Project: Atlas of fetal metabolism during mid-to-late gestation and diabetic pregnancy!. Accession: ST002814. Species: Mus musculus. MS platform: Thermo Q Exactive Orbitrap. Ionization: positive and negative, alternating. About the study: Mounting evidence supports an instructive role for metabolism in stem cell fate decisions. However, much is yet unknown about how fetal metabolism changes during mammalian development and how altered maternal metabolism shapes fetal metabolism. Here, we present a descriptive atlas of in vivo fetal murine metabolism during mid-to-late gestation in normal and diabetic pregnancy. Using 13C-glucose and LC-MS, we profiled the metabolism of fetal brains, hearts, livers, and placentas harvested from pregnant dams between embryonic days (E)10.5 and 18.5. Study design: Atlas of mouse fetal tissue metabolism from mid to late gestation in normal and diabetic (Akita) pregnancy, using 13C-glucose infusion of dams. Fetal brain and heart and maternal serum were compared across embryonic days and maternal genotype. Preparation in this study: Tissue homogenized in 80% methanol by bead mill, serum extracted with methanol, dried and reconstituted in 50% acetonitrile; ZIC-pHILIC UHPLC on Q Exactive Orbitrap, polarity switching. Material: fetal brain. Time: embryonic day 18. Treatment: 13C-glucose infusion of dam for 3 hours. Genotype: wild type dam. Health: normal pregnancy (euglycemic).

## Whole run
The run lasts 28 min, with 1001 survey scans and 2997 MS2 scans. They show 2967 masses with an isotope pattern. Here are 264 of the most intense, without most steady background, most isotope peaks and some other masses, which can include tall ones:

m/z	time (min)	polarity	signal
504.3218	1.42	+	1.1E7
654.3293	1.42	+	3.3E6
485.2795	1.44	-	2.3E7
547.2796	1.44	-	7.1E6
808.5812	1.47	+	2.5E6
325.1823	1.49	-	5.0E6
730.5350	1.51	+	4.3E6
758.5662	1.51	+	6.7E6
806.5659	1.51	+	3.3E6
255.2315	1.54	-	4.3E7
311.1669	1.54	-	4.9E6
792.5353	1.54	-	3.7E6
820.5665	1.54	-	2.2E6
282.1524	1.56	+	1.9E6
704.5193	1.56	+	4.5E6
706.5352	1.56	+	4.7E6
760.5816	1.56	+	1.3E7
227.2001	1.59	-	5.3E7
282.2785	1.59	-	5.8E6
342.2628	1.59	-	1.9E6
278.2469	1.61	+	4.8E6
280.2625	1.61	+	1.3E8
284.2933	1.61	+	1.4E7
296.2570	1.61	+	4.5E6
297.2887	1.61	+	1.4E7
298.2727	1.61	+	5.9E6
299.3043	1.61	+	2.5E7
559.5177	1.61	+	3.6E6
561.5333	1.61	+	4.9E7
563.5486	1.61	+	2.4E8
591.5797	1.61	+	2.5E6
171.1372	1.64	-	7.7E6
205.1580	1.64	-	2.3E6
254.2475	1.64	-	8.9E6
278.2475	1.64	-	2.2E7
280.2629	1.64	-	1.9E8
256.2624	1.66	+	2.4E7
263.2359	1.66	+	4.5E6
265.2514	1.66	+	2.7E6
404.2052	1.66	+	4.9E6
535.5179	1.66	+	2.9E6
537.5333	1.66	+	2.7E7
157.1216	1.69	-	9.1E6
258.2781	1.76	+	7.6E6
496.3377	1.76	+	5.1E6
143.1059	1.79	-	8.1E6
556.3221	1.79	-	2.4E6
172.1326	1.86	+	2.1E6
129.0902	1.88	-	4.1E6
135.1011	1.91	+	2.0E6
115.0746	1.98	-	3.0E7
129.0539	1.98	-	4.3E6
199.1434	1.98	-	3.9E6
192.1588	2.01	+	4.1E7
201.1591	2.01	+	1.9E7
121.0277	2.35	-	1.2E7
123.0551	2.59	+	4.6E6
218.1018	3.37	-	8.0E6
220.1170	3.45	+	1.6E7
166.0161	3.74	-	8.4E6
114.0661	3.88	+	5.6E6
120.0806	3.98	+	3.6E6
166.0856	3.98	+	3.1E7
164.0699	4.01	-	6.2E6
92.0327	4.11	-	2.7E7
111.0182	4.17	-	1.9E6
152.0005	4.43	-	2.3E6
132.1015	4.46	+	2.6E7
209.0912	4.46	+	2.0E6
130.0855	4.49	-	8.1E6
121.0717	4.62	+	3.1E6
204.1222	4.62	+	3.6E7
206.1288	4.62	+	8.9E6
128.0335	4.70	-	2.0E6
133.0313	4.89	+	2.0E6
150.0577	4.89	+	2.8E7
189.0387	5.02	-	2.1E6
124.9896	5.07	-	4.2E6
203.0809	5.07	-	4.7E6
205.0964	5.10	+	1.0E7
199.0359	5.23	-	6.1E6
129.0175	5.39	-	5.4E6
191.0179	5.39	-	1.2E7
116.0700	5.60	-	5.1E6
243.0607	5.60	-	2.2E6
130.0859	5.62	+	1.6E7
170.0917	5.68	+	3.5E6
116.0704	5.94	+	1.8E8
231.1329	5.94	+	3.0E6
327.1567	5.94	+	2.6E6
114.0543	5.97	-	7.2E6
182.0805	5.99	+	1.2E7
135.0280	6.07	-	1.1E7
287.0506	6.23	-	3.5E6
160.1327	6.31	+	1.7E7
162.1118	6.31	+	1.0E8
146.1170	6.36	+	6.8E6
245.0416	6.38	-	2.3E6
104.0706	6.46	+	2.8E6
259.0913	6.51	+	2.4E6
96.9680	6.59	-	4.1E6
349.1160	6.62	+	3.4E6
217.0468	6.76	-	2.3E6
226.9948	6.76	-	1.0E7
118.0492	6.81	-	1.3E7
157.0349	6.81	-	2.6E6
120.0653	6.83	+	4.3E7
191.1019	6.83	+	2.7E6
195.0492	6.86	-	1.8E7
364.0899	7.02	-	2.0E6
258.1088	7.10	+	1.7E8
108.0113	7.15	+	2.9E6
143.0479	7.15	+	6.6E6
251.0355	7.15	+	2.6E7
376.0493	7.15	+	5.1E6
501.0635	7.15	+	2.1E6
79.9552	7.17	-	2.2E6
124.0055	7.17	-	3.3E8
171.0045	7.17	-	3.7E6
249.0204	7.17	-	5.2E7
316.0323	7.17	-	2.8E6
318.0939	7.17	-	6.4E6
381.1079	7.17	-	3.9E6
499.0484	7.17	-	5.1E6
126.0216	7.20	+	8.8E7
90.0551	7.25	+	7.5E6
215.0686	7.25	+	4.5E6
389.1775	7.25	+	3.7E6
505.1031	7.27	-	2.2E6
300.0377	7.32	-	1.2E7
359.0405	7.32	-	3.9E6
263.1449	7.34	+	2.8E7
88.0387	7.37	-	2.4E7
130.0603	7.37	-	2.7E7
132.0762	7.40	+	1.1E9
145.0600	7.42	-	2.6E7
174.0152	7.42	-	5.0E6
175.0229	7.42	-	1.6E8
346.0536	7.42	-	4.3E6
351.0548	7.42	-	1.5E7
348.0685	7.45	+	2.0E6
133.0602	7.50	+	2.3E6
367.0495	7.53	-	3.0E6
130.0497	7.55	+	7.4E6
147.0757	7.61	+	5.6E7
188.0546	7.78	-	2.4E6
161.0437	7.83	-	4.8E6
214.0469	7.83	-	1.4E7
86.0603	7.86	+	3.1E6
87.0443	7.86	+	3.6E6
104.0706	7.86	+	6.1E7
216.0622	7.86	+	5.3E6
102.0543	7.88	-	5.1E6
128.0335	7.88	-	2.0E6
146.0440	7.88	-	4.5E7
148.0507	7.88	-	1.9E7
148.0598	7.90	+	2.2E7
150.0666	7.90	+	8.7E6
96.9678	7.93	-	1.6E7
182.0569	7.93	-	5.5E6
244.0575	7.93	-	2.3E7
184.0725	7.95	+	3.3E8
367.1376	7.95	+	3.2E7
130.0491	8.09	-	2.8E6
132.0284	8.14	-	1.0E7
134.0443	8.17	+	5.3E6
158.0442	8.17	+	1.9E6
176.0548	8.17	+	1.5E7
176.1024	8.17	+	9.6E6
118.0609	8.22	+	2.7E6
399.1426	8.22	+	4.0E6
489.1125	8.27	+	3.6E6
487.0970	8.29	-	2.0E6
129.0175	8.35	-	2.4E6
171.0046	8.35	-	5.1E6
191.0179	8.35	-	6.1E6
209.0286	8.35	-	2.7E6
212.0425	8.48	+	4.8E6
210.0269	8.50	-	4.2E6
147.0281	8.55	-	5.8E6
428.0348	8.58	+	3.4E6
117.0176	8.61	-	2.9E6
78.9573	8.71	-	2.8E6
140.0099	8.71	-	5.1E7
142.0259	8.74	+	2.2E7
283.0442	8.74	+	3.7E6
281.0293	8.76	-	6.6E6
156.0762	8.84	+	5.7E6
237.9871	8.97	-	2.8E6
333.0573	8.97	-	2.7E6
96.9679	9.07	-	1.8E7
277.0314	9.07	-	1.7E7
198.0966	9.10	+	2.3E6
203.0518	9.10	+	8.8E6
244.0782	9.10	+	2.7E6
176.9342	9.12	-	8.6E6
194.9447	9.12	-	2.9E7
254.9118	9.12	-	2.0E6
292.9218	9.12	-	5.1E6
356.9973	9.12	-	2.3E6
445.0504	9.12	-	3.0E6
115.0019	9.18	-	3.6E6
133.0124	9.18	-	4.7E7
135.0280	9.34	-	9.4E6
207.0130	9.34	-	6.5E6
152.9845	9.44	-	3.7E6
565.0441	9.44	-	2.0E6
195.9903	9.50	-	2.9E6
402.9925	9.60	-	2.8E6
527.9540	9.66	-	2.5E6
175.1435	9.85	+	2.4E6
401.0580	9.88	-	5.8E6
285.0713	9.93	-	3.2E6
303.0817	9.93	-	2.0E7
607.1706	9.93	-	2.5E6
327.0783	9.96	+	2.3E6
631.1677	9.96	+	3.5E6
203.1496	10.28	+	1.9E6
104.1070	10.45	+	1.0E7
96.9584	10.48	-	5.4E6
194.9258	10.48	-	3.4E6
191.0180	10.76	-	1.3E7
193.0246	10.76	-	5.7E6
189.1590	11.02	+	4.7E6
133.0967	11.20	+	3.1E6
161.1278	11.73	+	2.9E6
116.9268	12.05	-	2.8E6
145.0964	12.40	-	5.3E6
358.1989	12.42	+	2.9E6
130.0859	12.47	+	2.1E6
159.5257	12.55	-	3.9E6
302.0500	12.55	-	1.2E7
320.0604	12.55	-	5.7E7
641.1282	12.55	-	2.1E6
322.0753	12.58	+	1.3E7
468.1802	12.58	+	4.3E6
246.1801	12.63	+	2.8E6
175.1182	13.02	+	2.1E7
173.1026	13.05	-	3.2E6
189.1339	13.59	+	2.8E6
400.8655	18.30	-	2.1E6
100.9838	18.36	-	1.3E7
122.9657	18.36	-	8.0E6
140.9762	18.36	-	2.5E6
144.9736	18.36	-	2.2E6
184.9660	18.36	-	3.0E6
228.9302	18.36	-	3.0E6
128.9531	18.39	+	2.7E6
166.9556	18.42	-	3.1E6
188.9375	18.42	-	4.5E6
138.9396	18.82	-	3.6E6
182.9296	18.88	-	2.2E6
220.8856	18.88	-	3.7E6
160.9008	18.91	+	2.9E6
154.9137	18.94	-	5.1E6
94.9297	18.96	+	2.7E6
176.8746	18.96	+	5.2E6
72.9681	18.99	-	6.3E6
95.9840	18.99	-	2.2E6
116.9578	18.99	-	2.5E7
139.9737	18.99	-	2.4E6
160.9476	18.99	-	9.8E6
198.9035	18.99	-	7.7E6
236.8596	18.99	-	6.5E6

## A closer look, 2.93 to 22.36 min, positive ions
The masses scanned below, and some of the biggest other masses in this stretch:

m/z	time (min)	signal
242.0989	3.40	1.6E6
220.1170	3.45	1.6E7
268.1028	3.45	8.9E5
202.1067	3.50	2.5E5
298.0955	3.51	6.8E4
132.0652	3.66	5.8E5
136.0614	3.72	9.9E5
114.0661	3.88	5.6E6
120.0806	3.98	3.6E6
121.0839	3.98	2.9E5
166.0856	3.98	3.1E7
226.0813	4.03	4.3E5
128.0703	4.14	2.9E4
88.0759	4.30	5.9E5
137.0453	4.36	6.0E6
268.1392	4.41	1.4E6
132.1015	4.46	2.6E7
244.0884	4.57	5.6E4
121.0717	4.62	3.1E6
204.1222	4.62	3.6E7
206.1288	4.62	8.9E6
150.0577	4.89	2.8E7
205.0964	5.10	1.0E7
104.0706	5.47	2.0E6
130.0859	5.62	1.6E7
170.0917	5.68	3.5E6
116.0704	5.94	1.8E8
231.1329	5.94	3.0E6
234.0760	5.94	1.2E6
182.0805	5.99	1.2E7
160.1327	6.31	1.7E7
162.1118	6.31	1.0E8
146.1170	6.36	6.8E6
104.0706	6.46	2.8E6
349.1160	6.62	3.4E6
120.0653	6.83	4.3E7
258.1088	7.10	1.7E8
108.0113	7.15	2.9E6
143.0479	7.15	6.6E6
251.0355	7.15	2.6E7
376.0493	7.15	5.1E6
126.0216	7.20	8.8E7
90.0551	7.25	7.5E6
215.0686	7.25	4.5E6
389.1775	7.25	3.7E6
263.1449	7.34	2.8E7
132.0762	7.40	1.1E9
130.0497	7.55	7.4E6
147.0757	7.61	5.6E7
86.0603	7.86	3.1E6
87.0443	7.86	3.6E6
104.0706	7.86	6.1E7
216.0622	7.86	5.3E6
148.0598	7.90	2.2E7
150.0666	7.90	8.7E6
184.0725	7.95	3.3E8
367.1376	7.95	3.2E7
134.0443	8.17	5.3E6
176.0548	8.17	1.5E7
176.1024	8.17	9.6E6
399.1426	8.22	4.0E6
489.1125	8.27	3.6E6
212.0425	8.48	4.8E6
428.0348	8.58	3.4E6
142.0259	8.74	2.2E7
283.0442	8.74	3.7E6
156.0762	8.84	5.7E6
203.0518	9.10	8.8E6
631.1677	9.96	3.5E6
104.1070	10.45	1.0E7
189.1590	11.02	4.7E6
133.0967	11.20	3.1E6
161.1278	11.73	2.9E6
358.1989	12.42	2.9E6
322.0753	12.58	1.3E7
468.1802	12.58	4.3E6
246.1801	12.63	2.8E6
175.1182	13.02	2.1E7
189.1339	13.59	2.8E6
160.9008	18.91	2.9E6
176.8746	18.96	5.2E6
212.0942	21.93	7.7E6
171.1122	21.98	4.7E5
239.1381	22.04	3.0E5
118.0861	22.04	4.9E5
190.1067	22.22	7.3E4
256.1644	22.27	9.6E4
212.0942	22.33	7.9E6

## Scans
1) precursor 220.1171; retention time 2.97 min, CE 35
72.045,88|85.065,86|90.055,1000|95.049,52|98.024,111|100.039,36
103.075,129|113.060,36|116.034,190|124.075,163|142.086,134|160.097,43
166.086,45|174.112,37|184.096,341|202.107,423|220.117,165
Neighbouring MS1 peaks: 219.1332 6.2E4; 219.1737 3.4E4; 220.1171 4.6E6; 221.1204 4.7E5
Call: pantothenic acid, C9H17NO5, [M+H]+, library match (level 2). SMILES CC(C)(CO)C(O)C(=O)NCCC(=O)O

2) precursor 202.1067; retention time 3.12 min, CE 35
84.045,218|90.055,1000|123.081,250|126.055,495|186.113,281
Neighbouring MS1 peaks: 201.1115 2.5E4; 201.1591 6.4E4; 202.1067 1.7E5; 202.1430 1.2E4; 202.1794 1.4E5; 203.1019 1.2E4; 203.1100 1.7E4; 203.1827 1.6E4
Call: Elutes with scan 1, whose fragments include this mass, so it may be a piece broken off in the ion source. Going by this scan only: Ion formula C9H16NO4+; adduct and structure open. (p = 0.96)

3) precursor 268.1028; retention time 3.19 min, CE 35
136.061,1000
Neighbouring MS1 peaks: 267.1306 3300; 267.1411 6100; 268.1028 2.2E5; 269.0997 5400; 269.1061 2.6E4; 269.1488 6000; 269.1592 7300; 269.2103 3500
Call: Ion formula C10H14N5O4+; adduct and structure open. (p = 1.00).
Ranked candidates for C10H13N5O4 [M+H]+: Adenosine, Nc1ncnc2c1ncn2C1OC(CO)C(O)C1O: 0.27 | other: 0.73

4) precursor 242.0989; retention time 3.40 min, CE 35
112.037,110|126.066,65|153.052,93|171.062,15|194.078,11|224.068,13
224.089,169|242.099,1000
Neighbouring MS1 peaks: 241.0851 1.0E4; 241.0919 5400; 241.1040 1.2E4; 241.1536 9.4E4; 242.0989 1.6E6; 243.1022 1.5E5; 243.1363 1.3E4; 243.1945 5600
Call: This mass peaks at the same time as that of scan 1, and the two masses fit one molecule, C9H17NO5, as [M+H]+ there and [M+Na]+ here. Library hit: pantothenic acid; C9H17NO5; [M+Na]+; OC(=O)CCNC(=O)C(O)C(C)(C)CO.

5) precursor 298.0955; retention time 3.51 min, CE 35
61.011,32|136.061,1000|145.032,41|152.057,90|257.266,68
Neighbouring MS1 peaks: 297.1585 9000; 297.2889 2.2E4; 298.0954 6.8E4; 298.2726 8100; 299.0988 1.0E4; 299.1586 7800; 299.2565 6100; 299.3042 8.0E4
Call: C11H15N5O3S, seen as [M+H]+; assigned to 5'-methylthioadenosine, CSCC1OC(n2cnc3c(N)ncnc32)C(O)C1O. (p = 0.94). Likely class: 5'-deoxyribonucleosides.
Ranked candidates for C11H15N5O3S [M+H]+: 5'-methylthioadenosine, CSCC1OC(n2cnc3c(N)ncnc32)C(O)C1O: 0.94 | other: 0.06

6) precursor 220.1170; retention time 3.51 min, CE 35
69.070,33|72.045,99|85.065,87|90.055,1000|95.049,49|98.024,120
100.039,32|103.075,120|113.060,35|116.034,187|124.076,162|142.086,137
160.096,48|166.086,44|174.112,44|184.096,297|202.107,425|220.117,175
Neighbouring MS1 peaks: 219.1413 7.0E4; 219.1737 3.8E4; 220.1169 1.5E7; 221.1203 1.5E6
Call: [M+H]+ of pantothenic acid (C9H17NO5); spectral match. CC(C)(CO)C(O)C(=O)NCCC(=O)O

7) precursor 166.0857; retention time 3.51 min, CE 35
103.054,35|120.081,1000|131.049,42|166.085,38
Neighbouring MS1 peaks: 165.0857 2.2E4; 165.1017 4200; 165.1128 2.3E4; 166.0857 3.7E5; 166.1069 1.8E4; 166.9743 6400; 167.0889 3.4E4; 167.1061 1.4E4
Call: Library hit: Phenylalanine; C9H11NO2; [M+H]+; NC(Cc1ccccc1)C(=O)O.

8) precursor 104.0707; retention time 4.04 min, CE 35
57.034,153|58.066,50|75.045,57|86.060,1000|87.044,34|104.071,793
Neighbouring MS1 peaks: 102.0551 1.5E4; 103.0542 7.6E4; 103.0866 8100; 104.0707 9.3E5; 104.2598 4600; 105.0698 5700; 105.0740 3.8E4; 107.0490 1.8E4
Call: Losses from the precursor: H2O to 86.060. [M+H]+ of C4H9NO2; a weak lead is 3-aminoisobutanoic acid, CC(CN)C(=O)O or something close to it. (p = 0.70).
Ranked candidates for C4H9NO2 [M+H]+: 3-aminoisobutanoic acid, CC(CN)C(=O)O: 0.40 | other: 0.60

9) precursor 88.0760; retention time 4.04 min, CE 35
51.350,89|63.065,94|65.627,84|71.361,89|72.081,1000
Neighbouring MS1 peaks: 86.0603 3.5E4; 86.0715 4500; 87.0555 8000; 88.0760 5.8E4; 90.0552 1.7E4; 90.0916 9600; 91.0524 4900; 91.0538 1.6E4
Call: Ion formula C4H10NO+; adduct and structure open. A better scan would help confirm this.

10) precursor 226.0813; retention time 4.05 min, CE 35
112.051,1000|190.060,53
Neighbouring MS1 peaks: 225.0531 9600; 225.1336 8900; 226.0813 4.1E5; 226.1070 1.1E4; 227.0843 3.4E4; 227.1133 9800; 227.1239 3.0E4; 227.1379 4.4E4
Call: Tentatively Ancitabine, N=c1ccn2c(n1)OC1C(O)C(CO)OC12 (C9H11N3O4, [M+H]+). (p = 0.60).
Ranked candidates for C9H11N3O4 [M+H]+: Ancitabine, N=c1ccn2c(n1)OC1C(O)C(CO)OC12: 0.60 | 3'-deoxy-3',4'-didehydro-cytidine, Nc1ccn(C2OC(CO)=CC2O)c(=O)n1: 0.08 | N=c1ccn2c(n1)OCC1C(O)C(O)OC12: 0.08 | N=c1ccn2c(n1)OC1C(CO)C(O)OC12: 0.07 | other: 0.17

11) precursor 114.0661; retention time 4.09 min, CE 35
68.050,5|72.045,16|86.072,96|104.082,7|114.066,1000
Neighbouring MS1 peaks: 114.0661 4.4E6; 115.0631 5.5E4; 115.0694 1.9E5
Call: Losses from the precursor: CO to 86.072. [M+H]+ of C4H7N3O, probably Creatinine, CN1CC(=O)NC1=N. (p = 0.71).
Ranked candidates: Creatinine, CN1CC(=O)NC1=N as [M+H]+: 0.71 | Creatine, CN(CC(=O)O)C(=N)N as [M+H-H2O]+: 0.05 | other: 0.24

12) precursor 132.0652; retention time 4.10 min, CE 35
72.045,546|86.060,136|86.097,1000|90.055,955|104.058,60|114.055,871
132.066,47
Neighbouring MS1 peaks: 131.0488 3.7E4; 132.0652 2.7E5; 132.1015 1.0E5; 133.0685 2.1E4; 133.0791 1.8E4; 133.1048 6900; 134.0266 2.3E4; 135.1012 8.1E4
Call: Losses from the precursor: H2O to 114.055, C2H2O to 90.055, CH2O2 to 86.060, C2H4O2 to 72.045. Likely formula C5H9NO3 ([M+H]+, ion C5H10NO3+). (p = 0.98).
Ranked candidates for C5H9NO3 [M+H]+: N-Acetyl-beta-alanine, CC(=O)NCCC(=O)O: 0.25 | N-acetylalanine, CC(=O)NC(C)C(=O)O: 0.24 | N-acetyl-2-hydroxypropanamide, CC(=O)NC(=O)C(C)O: 0.04 | other: 0.47

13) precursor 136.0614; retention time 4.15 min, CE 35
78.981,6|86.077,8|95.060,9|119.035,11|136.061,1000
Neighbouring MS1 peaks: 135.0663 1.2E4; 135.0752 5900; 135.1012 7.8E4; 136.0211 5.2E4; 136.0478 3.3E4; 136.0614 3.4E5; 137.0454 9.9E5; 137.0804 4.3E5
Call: Losses from the precursor: NH3 to 119.035. Ion formula C5H6N5+; adduct and structure open.

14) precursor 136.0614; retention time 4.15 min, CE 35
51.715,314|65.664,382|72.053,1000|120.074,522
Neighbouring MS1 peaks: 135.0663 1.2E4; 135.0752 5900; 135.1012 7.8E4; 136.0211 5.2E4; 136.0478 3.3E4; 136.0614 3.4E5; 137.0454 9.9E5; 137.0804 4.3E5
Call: Best ion formula, uncertain: C5H6N5+. A better scan would help confirm this. Much of the strong signal is not assigned to this ion.

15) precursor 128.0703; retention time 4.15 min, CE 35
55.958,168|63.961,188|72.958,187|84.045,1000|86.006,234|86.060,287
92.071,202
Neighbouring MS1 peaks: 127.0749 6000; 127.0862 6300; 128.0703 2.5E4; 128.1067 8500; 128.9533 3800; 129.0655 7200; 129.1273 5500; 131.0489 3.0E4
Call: Losses from the precursor: C2H2O to 86.060. Best ion formula, uncertain: C6H10NO2+. (p = 0.79)

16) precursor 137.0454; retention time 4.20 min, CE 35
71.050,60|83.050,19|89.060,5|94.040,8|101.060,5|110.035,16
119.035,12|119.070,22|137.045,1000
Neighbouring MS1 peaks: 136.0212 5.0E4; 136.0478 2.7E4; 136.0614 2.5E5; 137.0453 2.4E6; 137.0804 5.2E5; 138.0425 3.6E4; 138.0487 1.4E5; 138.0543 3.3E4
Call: Losses from the precursor: H2O to 119.035, HCN to 110.035, HNCO to 94.040. Ion formula C5H5N4O+; adduct and structure open.

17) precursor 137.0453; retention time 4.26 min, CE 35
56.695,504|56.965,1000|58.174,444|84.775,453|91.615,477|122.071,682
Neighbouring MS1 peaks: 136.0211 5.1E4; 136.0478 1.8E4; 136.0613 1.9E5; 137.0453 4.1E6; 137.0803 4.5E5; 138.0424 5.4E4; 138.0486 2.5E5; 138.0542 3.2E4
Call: Best ion formula, uncertain: C5H5N4O+. A better scan would help confirm this. Much of the strong signal is not assigned to this ion.

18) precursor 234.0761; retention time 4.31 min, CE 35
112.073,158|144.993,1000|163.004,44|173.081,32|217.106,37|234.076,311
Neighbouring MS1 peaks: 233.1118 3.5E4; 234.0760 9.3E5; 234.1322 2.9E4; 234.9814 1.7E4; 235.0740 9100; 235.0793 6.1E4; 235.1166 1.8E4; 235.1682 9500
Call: Tentatively C[N+](C)(CCO)CCCS(=O)(=O)[O-] (C7H17NO4S, [M+Na]+). (p = 0.58). Likely class: Organic sulfonic acids and derivatives.
Ranked candidates for C7H17NO4S [M+Na]+: C[N+](C)(CCO)CCCS(=O)(=O)[O-]: 0.58 | other: 0.42

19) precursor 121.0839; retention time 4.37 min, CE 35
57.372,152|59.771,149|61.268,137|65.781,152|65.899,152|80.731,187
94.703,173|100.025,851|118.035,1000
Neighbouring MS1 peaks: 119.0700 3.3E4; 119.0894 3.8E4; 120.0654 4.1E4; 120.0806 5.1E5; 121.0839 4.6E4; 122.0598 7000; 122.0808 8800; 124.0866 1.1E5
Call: Best ion formula, uncertain: C8H10N+. The selected precursor is its M+1 isotope peak.

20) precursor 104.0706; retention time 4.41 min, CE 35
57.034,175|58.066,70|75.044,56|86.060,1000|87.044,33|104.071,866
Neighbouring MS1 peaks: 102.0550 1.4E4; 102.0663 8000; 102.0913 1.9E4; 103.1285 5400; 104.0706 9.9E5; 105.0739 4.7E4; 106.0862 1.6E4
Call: Losses from the precursor: H2O to 86.060. [M+H]+ of C4H9NO2; a weak lead is 3-aminoisobutanoic acid, CC(CN)C(=O)O or something close to it. (p = 0.70).
Ranked candidates for C4H9NO2 [M+H]+: 3-aminoisobutanoic acid, CC(CN)C(=O)O: 0.40 | other: 0.60

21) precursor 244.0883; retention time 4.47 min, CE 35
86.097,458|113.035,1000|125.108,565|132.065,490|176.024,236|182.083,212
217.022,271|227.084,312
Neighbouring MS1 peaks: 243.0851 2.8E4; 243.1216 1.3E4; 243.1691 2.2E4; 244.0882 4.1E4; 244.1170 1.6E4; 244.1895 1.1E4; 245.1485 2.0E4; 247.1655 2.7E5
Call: Fragments with one fitting formula: 132.065 C5H10NO3+, 125.108 C7H13N2+. No confident formula. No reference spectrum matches.

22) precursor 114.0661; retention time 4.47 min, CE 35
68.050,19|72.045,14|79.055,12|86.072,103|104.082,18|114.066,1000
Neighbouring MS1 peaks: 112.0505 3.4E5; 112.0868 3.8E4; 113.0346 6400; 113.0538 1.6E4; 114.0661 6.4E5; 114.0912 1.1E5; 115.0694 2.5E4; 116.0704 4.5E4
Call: Losses from the precursor: CO to 86.072. Likely formula C4H7N3O ([M+H]+, ion C4H8N3O+). (p = 0.87).
Ranked candidates for C4H7N3O [M+H]+: Creatinine, Cn1cc(O)nc1N: 0.24 | other: 0.76

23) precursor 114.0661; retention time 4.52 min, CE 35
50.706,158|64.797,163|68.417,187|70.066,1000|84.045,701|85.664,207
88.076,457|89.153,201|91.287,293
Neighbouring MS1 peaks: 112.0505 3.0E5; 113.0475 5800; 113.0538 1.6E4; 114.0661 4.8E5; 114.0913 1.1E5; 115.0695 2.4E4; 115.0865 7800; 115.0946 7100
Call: Best ion formula, uncertain: C4H8N3O+. A better scan would help confirm this.

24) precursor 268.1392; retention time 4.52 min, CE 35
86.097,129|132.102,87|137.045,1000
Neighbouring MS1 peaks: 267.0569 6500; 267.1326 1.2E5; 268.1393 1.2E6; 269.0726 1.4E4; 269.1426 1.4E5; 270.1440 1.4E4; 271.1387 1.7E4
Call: Likely formula C11H17N5O3 ([M+H]+, ion C11H18N5O3+). (p = 0.90) Likely class: Carboxylic acids and derivatives.

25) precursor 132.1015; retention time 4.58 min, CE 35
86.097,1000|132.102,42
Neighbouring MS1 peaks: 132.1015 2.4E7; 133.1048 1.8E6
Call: Losses from the precursor: CH2O2 to 86.097. Likely formula C6H13NO2 ([M+H]+, ion C6H14NO2+). (p = 0.77).
Ranked candidates for C6H13NO2 [M+H]+: Leucine, CC(C)CC(N)C(=O)O: 0.32 | Norleucine, CCCCC(N)C(=O)O: 0.16 | Isoleucine, CCC(C)C(N)C(=O)O: 0.04 | other: 0.48

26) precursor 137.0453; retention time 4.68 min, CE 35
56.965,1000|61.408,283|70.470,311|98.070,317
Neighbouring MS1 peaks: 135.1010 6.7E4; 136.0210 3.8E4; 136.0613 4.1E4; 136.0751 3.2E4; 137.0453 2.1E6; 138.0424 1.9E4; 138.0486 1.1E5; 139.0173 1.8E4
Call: Best ion formula, uncertain: C5H5N4O+. A better scan would help confirm this. Much of the strong signal is not assigned to this ion.

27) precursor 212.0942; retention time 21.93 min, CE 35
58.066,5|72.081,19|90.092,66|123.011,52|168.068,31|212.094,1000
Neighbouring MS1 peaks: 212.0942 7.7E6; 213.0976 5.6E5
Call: Ion formula C7H18NO4S+; adduct and structure open. (p = 1.00)

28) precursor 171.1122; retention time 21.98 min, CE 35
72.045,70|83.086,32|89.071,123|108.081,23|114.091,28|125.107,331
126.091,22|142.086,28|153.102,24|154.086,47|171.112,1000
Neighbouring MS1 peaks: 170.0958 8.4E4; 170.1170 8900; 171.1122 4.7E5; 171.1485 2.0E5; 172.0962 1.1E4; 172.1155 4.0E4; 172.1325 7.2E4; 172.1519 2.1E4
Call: Ion formula C8H15N2O2+; adduct and structure open. (p = 0.99).
Ranked candidates for C8H14N2O2 [M+H]+: 1,5-diazecane-2,6-dione, O=C1CCCCNC(=O)CCN1: 0.10 | other: 0.90

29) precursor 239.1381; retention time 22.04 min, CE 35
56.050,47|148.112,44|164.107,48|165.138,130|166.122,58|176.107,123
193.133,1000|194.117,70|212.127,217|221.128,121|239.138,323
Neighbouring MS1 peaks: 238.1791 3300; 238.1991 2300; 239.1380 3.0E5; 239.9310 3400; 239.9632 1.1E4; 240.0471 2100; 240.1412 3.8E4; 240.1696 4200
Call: Ion formula C12H19N2O3+; adduct and structure open. (p = 0.98).
Ranked candidates for C12H18N2O3 [M+H]+: O=C(O)C1C2CNCC(C2)C2CCCC(=O)N21: 0.04 | 2-amino-6-(2-formyl-5-methylpyrrol-1-yl)hexanoic acid, Cc1ccc(C=O)n1CCCCC(N)C(=O)O (in silico): 0.04 | O=C(O)C1CC2(CN1)CC1(CCCC1)NC2=O: 0.03 | other: 0.89

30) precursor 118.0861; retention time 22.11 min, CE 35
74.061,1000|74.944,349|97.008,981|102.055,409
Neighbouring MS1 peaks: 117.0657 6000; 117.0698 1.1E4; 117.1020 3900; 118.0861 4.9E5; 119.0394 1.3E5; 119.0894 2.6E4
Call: Ion formula C5H12NO2+; adduct and structure open. (p = 0.98)

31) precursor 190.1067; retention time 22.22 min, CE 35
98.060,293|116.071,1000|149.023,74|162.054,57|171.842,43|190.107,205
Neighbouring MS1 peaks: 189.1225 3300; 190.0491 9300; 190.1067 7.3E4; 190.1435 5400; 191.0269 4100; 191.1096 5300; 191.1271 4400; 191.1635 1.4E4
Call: Ion formula C8H16NO4+; adduct and structure open. (p = 1.00)

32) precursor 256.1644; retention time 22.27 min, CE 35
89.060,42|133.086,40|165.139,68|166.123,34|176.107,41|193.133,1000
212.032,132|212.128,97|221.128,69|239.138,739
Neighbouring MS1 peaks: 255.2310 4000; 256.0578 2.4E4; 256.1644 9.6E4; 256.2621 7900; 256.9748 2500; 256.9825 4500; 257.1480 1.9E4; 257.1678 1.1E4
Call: Likely formula C12H18N2O3 ([M+NH4]+, ion C12H22N3O3+). (p = 0.94)

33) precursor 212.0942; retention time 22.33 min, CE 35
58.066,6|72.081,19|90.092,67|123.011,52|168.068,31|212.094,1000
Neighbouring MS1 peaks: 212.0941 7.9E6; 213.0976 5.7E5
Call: Ion formula C7H18NO4S+; adduct and structure open. (p = 1.00)

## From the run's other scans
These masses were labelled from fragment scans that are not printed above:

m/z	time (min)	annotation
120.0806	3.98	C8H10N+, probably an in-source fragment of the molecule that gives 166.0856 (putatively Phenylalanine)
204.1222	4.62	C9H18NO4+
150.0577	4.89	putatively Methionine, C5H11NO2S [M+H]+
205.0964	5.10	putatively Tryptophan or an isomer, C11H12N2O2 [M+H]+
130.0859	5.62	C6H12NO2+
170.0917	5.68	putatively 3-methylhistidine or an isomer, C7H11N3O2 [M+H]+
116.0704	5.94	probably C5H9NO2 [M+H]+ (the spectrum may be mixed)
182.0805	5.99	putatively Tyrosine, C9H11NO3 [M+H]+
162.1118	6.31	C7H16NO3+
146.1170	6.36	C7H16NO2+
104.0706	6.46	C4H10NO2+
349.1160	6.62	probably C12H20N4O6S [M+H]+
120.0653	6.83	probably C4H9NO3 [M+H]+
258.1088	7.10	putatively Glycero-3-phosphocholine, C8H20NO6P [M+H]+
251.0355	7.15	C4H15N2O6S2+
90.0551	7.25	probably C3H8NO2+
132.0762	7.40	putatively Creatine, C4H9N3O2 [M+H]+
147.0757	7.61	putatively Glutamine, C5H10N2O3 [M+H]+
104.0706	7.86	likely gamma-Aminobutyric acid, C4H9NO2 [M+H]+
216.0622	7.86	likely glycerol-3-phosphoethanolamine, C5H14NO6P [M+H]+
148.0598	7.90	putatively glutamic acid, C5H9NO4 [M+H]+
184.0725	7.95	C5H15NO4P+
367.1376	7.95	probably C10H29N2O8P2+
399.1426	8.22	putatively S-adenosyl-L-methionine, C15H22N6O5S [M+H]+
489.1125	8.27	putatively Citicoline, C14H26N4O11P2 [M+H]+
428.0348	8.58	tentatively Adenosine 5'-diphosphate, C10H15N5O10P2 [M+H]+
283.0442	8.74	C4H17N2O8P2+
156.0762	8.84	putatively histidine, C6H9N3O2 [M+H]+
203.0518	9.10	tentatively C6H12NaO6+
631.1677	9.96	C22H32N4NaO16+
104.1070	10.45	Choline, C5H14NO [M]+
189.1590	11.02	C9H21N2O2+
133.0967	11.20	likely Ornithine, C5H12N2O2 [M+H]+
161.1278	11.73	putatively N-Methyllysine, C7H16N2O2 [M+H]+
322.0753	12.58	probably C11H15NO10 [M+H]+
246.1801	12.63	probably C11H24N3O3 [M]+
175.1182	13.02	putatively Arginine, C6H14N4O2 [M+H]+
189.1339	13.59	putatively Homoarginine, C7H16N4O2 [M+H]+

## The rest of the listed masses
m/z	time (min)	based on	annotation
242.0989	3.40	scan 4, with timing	probably [M+Na]+ of the molecule that gives 220.1170 (putatively pantothenic acid)
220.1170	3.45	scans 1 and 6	putatively pantothenic acid, C9H17NO5 [M+H]+
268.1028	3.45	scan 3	C10H14N5O4+
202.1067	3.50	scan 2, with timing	C9H16NO4+, probably an in-source fragment of the molecule that gives 220.1170 (putatively pantothenic acid)
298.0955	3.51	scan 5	5'-methylthioadenosine, C11H15N5O3S [M+H]+
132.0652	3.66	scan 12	probably C5H9NO3 [M+H]+
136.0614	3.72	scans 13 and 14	probably C5H6N5+
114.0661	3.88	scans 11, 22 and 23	likely Creatinine, C4H7N3O [M+H]+
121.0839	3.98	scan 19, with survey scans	probably an isotope peak of 120.0806
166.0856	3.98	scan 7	putatively Phenylalanine, C9H11NO2 [M+H]+
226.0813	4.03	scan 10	tentatively Ancitabine, C9H11N3O4 [M+H]+
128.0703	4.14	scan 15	tentatively C6H10NO2+
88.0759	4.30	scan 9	probably C4H10NO+
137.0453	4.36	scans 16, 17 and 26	probably C5H5N4O+
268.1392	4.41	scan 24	probably C11H17N5O3 [M+H]+
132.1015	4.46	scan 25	probably C6H13NO2 [M+H]+
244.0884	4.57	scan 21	not assigned
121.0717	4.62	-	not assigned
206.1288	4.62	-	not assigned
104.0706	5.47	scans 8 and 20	tentatively 3-aminoisobutanoic acid or an isomer, C4H9NO2 [M+H]+
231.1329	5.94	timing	probably [2M+H]+ of the molecule that gives 116.0704 (C5H9NO2)
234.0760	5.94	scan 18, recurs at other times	tentatively C[N+](C)(CCO)CCCS(=O)(=O)[O-], C7H17NO4S [M+Na]+, usually a lab contaminant (perhaps background, or a peak's tail)
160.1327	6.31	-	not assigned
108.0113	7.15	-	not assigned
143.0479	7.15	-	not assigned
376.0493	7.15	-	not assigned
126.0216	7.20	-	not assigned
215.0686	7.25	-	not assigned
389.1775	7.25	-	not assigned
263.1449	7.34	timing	probably [2M+H]+ of the molecule that gives 132.0762 (putatively Creatine)
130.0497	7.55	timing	probably [M+H-NH3]+ of the molecule that gives 147.0757 (putatively Glutamine)
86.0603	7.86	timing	probably [M+H-H2O]+ of the molecule that gives 104.0706 (likely gamma-Aminobutyric acid)
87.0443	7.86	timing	probably [M+H-NH3]+ of the molecule that gives 104.0706 (likely gamma-Aminobutyric acid)
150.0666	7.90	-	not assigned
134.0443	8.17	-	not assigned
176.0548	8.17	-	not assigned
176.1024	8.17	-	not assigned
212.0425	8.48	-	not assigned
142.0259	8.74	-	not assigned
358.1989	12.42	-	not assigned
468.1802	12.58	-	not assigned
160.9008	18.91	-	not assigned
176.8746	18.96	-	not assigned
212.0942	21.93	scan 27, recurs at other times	C7H18NO4S+ (perhaps background, or a peak's tail)
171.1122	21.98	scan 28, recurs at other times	C8H15N2O2+ (perhaps background, or a peak's tail)
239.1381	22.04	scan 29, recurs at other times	C12H19N2O3+ (perhaps background, or a peak's tail)
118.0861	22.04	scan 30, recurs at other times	C5H12NO2+ (perhaps background, or a peak's tail)
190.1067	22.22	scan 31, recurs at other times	C8H16NO4+ (perhaps background, or a peak's tail)
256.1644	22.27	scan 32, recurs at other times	probably C12H18N2O3 [M+NH4]+ (perhaps background, or a peak's tail)
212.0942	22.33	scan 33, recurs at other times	C7H18NO4S+ (perhaps background, or a peak's tail)

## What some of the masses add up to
- At 3.45 min, 3 masses probably come from one molecule, putatively pantothenic acid (C9H17NO5): 220.1170 [M+H]+, 242.0989 [M+Na]+ and 202.1067 fragment.
- At 3.98 min, 2 masses probably come from one molecule, putatively Phenylalanine (C9H11NO2): 166.0856 [M+H]+ and 120.0806 fragment.
- At 5.94 min, 2 masses probably come from one molecule, C5H9NO2: 116.0704 [M+H]+ and 231.1329 [2M+H]+.
- At 7.40 min, 2 masses probably come from one molecule, putatively Creatine (C4H9N3O2): 132.0762 [M+H]+ and 263.1449 [2M+H]+.
- At 7.61 min, 2 masses probably come from one molecule, putatively Glutamine (C5H10N2O3): 147.0757 [M+H]+ and 130.0497 [M+H-NH3]+.
- At 7.86 min, 3 masses probably come from one molecule, likely gamma-Aminobutyric acid (C4H9NO2): 104.0706 [M+H]+, 86.0603 [M+H-H2O]+ and 87.0443 [M+H-NH3]+.